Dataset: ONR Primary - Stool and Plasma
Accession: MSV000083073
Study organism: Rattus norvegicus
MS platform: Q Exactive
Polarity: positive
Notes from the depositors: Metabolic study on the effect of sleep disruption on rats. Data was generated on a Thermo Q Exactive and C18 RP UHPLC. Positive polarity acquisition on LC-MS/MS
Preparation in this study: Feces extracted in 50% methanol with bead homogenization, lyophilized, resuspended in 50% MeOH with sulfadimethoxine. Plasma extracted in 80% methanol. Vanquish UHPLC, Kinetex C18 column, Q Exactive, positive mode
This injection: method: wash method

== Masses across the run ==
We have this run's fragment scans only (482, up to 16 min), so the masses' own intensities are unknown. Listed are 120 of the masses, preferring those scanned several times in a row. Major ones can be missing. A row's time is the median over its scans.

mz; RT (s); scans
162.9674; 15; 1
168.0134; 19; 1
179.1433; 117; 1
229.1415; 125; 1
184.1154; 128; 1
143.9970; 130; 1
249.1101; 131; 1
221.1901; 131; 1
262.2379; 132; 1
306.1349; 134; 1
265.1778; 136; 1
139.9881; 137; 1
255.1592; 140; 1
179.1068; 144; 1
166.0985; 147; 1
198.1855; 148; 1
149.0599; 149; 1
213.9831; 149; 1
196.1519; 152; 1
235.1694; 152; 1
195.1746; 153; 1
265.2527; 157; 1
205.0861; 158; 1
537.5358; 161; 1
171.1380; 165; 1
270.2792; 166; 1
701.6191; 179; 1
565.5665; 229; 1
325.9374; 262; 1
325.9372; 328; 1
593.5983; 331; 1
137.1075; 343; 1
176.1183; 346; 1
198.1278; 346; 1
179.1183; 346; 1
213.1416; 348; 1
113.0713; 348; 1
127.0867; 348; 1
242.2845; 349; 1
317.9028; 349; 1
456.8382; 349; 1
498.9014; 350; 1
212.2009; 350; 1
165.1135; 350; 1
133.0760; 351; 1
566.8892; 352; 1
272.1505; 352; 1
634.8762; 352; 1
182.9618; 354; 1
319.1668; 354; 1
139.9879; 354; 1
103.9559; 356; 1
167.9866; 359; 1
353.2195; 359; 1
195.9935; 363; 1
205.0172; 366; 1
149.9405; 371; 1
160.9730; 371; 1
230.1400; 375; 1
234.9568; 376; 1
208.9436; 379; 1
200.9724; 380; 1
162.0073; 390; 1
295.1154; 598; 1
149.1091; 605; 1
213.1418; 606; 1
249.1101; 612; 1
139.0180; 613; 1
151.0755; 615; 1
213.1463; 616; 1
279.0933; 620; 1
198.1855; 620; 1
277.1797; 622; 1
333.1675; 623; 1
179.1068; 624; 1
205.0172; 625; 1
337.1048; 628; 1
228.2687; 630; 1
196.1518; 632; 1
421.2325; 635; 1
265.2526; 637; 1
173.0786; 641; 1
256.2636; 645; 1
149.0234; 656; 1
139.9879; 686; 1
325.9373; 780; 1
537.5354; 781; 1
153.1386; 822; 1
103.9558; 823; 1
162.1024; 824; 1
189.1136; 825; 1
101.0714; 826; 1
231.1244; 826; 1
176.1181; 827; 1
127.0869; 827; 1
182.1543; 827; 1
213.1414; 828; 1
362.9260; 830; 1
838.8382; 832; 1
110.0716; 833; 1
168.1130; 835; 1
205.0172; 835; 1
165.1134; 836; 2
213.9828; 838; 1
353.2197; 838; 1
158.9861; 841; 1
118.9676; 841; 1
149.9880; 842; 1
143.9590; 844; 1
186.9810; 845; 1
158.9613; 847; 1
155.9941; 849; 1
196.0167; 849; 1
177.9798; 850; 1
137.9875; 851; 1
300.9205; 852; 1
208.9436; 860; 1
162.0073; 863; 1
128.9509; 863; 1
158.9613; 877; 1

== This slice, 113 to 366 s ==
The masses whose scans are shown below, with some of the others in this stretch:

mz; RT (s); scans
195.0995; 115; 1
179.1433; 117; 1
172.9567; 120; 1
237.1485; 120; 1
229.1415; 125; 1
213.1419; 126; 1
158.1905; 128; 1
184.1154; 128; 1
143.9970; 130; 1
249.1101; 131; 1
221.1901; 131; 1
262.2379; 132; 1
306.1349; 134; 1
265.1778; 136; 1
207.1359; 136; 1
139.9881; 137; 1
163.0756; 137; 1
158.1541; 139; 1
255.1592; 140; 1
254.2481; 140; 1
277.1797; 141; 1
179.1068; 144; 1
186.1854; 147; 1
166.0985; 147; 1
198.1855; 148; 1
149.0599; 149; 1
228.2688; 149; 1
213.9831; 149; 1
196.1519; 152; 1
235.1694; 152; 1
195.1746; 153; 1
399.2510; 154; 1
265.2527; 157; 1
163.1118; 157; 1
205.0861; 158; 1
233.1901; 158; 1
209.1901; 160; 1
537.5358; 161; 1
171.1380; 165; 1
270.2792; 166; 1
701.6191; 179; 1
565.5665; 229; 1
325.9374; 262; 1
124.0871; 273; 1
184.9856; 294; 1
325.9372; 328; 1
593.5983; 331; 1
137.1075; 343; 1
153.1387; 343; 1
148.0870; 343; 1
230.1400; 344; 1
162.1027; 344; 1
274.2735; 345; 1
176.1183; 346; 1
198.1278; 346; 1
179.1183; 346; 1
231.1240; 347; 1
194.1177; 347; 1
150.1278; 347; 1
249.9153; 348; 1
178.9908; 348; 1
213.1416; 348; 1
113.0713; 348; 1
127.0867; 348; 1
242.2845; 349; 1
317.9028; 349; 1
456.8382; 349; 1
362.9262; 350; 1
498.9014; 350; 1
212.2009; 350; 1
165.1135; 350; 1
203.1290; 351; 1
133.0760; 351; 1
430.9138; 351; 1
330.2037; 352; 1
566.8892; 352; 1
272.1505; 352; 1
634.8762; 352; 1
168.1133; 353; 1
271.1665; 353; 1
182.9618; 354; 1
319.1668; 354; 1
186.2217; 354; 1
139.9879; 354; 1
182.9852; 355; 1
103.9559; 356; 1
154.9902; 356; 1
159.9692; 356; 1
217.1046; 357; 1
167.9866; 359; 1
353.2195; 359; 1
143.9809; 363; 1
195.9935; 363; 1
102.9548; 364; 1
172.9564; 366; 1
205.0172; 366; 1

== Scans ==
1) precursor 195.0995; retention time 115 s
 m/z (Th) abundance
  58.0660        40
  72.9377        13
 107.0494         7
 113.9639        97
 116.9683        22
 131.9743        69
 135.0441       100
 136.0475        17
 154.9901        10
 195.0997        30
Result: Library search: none. No formula scored well.

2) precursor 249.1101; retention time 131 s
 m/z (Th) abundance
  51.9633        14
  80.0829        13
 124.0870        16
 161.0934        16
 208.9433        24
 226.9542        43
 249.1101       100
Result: Composition C12H18NaO4+; not identified further. This ion alone may not settle the call.

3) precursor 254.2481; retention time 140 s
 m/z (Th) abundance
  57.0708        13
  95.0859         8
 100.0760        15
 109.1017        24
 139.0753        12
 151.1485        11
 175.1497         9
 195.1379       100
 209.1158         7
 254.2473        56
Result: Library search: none. No formula scored well.

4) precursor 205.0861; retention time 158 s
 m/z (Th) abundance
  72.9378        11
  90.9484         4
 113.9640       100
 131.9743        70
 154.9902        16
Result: Best ion formula, uncertain: C12H13O3+. This spectrum alone may not be enough to confirm it. Much of the strong signal is not assigned to this ion.

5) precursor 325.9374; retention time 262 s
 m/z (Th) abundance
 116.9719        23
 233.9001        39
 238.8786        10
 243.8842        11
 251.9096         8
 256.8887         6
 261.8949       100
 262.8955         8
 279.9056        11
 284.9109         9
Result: Reads as inorganic or metal-containing ion.

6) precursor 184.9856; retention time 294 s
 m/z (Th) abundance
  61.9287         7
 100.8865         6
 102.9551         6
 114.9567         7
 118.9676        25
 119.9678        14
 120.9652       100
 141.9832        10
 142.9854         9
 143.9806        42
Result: Reads as inorganic or metal-containing ion.

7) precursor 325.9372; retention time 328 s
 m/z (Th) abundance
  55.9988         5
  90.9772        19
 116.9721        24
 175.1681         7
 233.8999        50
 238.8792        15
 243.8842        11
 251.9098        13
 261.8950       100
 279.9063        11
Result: Reads as inorganic or metal-containing ion.

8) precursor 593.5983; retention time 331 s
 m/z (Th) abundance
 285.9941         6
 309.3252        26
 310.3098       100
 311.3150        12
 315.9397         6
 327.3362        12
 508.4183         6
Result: Best ion formula, uncertain: C38H77N2O2+. This spectrum alone may not be enough to confirm it.

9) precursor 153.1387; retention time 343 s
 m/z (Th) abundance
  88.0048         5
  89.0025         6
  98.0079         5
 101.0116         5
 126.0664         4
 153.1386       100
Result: Composition C9H17N2+; not identified further. A better scan would help confirm this.

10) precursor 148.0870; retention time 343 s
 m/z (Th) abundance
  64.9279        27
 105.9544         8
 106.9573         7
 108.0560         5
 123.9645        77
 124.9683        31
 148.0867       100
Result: Best ion formula, uncertain: C8H10N3+. Much of the strong signal is not assigned to this ion.

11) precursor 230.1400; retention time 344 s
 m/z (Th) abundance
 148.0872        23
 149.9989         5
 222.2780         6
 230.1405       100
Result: Ion C12H16N5+, likely [M+H]+ of C12H15N5; structure open.
Peak assignments:
  148.0872: C8H10N3+
  230.1405: precursor

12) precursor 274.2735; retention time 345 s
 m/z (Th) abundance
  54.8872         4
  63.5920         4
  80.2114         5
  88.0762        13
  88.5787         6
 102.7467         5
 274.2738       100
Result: Composition C16H36NO2+; not identified further. A better scan would help confirm this.

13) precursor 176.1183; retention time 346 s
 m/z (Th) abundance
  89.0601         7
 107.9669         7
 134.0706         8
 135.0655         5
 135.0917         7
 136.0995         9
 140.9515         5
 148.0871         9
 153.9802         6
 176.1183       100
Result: Best ion formula, uncertain: C10H14N3+.

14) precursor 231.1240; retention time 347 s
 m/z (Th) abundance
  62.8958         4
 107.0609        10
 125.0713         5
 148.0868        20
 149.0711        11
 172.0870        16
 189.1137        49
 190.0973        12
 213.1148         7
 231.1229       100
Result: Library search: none. No formula scored well. Neutral losses: H2O to 213.1148, C2H2O to 189.1137.

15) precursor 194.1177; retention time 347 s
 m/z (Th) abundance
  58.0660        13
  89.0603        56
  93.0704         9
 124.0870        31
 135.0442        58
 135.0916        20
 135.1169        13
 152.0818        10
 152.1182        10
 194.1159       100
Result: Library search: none. No formula scored well. Neutral losses: C3H9N to 135.0442.

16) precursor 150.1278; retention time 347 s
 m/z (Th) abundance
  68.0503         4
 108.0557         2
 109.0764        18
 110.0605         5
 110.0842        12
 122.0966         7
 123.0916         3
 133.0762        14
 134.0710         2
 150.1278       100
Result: Composition C10H16N+; not identified further.

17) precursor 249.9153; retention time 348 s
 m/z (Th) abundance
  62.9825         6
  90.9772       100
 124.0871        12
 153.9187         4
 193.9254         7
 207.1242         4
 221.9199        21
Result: Reads as inorganic or metal-containing ion.

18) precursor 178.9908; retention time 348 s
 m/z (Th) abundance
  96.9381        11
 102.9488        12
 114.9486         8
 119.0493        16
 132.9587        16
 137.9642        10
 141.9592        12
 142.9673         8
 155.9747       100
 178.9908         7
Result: Reads as inorganic or metal-containing ion. A better scan would help confirm this.

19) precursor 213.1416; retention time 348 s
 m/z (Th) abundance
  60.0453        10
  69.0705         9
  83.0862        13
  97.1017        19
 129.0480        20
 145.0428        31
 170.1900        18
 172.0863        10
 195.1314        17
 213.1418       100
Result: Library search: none. No formula scored well. Neutral losses: H2O to 195.1314.

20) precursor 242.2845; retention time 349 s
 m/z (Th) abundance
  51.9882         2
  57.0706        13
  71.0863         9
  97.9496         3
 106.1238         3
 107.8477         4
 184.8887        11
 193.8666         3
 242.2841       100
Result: Composition C16H36N+; not identified further.

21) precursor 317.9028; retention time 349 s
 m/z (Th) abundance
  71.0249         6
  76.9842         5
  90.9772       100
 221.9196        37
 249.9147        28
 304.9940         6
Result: Reads as inorganic or metal-containing ion.

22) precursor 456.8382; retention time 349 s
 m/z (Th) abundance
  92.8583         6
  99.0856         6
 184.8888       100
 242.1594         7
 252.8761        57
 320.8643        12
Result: Reads as inorganic or metal-containing ion.

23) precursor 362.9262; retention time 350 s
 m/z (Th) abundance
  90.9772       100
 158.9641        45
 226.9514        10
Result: Reads as salt cluster ion.

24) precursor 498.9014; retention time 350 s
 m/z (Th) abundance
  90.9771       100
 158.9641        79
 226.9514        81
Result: Reads as salt cluster ion.

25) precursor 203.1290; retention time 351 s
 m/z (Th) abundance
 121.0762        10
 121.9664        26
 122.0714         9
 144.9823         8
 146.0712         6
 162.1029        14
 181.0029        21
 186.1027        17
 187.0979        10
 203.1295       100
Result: Best ion formula, uncertain: C11H15N4+.
Peak assignments:
  121.0762: C7H9N2+
  122.0714: C6H8N3+
  146.0712: C8H8N3+
  162.1029: C9H12N3+
  186.1027: C11H12N3+
  187.0979: C10H11N4+
  203.1295: precursor

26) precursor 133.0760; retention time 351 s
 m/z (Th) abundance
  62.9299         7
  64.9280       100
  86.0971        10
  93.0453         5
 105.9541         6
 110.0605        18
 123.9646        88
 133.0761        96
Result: Best ion formula, uncertain: C8H9N2+. This ion alone may not settle the call. Much of the strong signal is not assigned to this ion.

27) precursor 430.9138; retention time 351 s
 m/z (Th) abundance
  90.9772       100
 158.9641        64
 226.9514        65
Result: Reads as salt cluster ion.

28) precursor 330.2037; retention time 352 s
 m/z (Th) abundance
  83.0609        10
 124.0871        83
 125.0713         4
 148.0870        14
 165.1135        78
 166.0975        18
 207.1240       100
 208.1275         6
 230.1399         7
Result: Best ion formula, uncertain: C16H24N7O+. This ion alone may not settle the call.
Peak assignments:
  83.0609: C4H7N2+
  124.0871: C6H10N3+
  125.0713: C6H9N2O+
  148.0870: C8H10N3+
  165.1135: C8H13N4+
  166.0975: C8H12N3O+
  207.1240: C10H15N4O+
  230.1399: C12H16N5+

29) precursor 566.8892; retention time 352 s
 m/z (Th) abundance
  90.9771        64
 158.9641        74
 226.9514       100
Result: Reads as salt cluster ion.

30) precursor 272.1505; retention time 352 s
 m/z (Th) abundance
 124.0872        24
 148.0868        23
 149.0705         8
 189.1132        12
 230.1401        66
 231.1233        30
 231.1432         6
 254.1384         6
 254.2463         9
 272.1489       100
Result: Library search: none. No formula scored well. Neutral losses: C2H2O to 230.1401.

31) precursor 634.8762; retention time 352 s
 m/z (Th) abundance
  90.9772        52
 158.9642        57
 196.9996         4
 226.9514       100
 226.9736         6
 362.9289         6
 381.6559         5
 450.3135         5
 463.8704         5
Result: Reads as salt cluster ion.

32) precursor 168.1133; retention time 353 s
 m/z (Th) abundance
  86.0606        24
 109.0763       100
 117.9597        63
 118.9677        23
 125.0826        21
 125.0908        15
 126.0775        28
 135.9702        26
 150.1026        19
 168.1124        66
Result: Ion C8H14N3O+, likely [M+H]+ of C8H13N3O; structure open.

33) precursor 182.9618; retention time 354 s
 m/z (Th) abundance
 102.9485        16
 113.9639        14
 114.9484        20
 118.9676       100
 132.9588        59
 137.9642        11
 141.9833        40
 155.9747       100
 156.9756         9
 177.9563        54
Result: Reads as inorganic or metal-containing ion.

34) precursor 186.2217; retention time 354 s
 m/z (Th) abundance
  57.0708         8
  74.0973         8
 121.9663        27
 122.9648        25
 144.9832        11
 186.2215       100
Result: Composition C12H28N+; not identified further.

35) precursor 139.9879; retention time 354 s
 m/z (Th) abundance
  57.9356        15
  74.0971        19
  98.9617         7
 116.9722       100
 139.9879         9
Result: Likely nickel adduct ion: NiC4H6N2+.

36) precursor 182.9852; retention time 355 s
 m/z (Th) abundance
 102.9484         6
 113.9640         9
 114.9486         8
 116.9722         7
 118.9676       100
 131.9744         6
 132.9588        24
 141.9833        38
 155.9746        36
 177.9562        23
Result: Reads as inorganic or metal-containing ion.

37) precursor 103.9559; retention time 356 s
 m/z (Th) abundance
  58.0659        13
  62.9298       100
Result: Reads as inorganic or metal-containing ion. A better scan would help confirm this.

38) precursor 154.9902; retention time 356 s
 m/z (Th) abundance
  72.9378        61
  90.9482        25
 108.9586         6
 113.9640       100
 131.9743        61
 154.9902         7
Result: Reads as inorganic or metal-containing ion.

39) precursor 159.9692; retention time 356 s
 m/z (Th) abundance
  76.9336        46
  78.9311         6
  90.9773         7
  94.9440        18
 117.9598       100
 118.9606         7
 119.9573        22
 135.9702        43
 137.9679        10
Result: Reads as inorganic or metal-containing ion.

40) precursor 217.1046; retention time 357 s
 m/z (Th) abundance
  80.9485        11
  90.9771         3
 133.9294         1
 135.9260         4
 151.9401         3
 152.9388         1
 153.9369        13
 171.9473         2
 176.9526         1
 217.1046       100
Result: Reads as inorganic or metal-containing ion.

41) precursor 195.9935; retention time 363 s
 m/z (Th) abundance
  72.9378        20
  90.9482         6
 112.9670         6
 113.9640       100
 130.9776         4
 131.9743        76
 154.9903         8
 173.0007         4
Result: Reads as inorganic or metal-containing ion.

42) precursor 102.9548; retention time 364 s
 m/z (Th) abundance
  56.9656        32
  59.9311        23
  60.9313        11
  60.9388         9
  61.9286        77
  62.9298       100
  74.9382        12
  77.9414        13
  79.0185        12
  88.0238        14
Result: Reads as inorganic or metal-containing ion.

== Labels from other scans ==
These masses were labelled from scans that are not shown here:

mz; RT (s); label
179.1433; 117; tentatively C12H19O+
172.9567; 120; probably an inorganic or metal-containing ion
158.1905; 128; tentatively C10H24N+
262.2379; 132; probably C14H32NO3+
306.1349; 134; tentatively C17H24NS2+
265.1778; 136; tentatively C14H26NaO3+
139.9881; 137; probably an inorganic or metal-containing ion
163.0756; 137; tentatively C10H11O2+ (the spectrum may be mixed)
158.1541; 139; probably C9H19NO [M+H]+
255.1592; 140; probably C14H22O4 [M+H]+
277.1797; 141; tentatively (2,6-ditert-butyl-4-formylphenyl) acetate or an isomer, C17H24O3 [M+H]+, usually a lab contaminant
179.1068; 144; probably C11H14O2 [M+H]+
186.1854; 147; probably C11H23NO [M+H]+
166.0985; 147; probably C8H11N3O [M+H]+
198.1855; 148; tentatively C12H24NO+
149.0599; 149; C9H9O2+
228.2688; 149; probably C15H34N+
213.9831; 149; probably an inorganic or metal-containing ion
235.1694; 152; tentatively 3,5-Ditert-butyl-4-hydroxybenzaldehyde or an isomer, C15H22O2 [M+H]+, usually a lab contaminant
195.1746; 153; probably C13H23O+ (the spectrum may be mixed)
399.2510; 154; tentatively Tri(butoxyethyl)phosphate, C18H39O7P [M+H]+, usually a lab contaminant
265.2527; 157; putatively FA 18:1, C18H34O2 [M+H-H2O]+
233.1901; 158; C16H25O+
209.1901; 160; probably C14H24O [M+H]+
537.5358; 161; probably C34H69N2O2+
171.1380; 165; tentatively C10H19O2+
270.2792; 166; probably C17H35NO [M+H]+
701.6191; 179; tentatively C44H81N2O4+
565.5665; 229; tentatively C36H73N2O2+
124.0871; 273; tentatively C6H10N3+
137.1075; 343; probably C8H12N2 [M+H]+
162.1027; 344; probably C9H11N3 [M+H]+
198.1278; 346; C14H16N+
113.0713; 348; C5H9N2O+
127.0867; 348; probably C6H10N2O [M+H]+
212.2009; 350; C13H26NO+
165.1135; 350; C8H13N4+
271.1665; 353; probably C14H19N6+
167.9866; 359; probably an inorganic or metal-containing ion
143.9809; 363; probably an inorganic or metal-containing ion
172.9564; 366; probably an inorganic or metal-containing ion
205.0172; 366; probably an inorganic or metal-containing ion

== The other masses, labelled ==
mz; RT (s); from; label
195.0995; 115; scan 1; unlabelled
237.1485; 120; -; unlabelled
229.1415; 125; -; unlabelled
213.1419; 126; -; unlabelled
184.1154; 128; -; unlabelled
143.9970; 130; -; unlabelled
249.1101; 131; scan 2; probably C12H18NaO4+
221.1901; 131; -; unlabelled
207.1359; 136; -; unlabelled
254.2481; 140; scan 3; unlabelled
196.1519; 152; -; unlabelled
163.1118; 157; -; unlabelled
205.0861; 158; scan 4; tentatively C12H13O3+ (the spectrum may be mixed)
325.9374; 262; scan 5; probably an inorganic or metal-containing ion
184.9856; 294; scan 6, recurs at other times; probably an inorganic or metal-containing ion (perhaps background, or a peak's tail)
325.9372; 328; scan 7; probably an inorganic or metal-containing ion
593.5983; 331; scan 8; tentatively C38H77N2O2+
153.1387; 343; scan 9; probably C9H17N2+
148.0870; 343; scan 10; tentatively C8H10N3+ (the spectrum may be mixed)
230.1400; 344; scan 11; probably C12H15N5 [M+H]+
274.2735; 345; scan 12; probably C16H36NO2+
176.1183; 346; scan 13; tentatively C10H14N3+
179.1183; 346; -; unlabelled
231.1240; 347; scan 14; unlabelled
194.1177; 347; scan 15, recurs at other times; unlabelled (perhaps background, or a peak's tail)
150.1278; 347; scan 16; probably C10H16N+
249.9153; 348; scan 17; probably an inorganic or metal-containing ion
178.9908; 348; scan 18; probably an inorganic or metal-containing ion
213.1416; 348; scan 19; unlabelled
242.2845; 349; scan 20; probably C16H36N+
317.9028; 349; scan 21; probably an inorganic or metal-containing ion
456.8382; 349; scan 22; probably an inorganic or metal-containing ion
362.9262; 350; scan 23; probably a salt cluster ion
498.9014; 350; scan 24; probably a salt cluster ion
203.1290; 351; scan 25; tentatively C11H15N4+
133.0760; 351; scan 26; tentatively C8H9N2+ (the spectrum may be mixed)
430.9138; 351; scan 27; probably a salt cluster ion
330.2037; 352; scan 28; tentatively C16H24N7O+
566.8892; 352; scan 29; probably a salt cluster ion
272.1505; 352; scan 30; unlabelled
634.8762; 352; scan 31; probably a salt cluster ion
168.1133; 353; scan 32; probably C8H13N3O [M+H]+
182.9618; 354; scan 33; probably an inorganic or metal-containing ion
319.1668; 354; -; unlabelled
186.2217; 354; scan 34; probably C12H28N+
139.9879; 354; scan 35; probably a nickel adduct ion
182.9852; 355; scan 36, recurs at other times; probably an inorganic or metal-containing ion (perhaps background, or a peak's tail)
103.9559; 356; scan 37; probably an inorganic or metal-containing ion
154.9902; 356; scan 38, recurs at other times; probably an inorganic or metal-containing ion (perhaps background, or a peak's tail)
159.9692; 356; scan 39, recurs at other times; probably an inorganic or metal-containing ion (perhaps background, or a peak's tail)
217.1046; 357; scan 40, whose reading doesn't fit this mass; unlabelled
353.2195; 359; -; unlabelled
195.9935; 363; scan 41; probably an inorganic or metal-containing ion
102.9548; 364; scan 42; probably an inorganic or metal-containing ion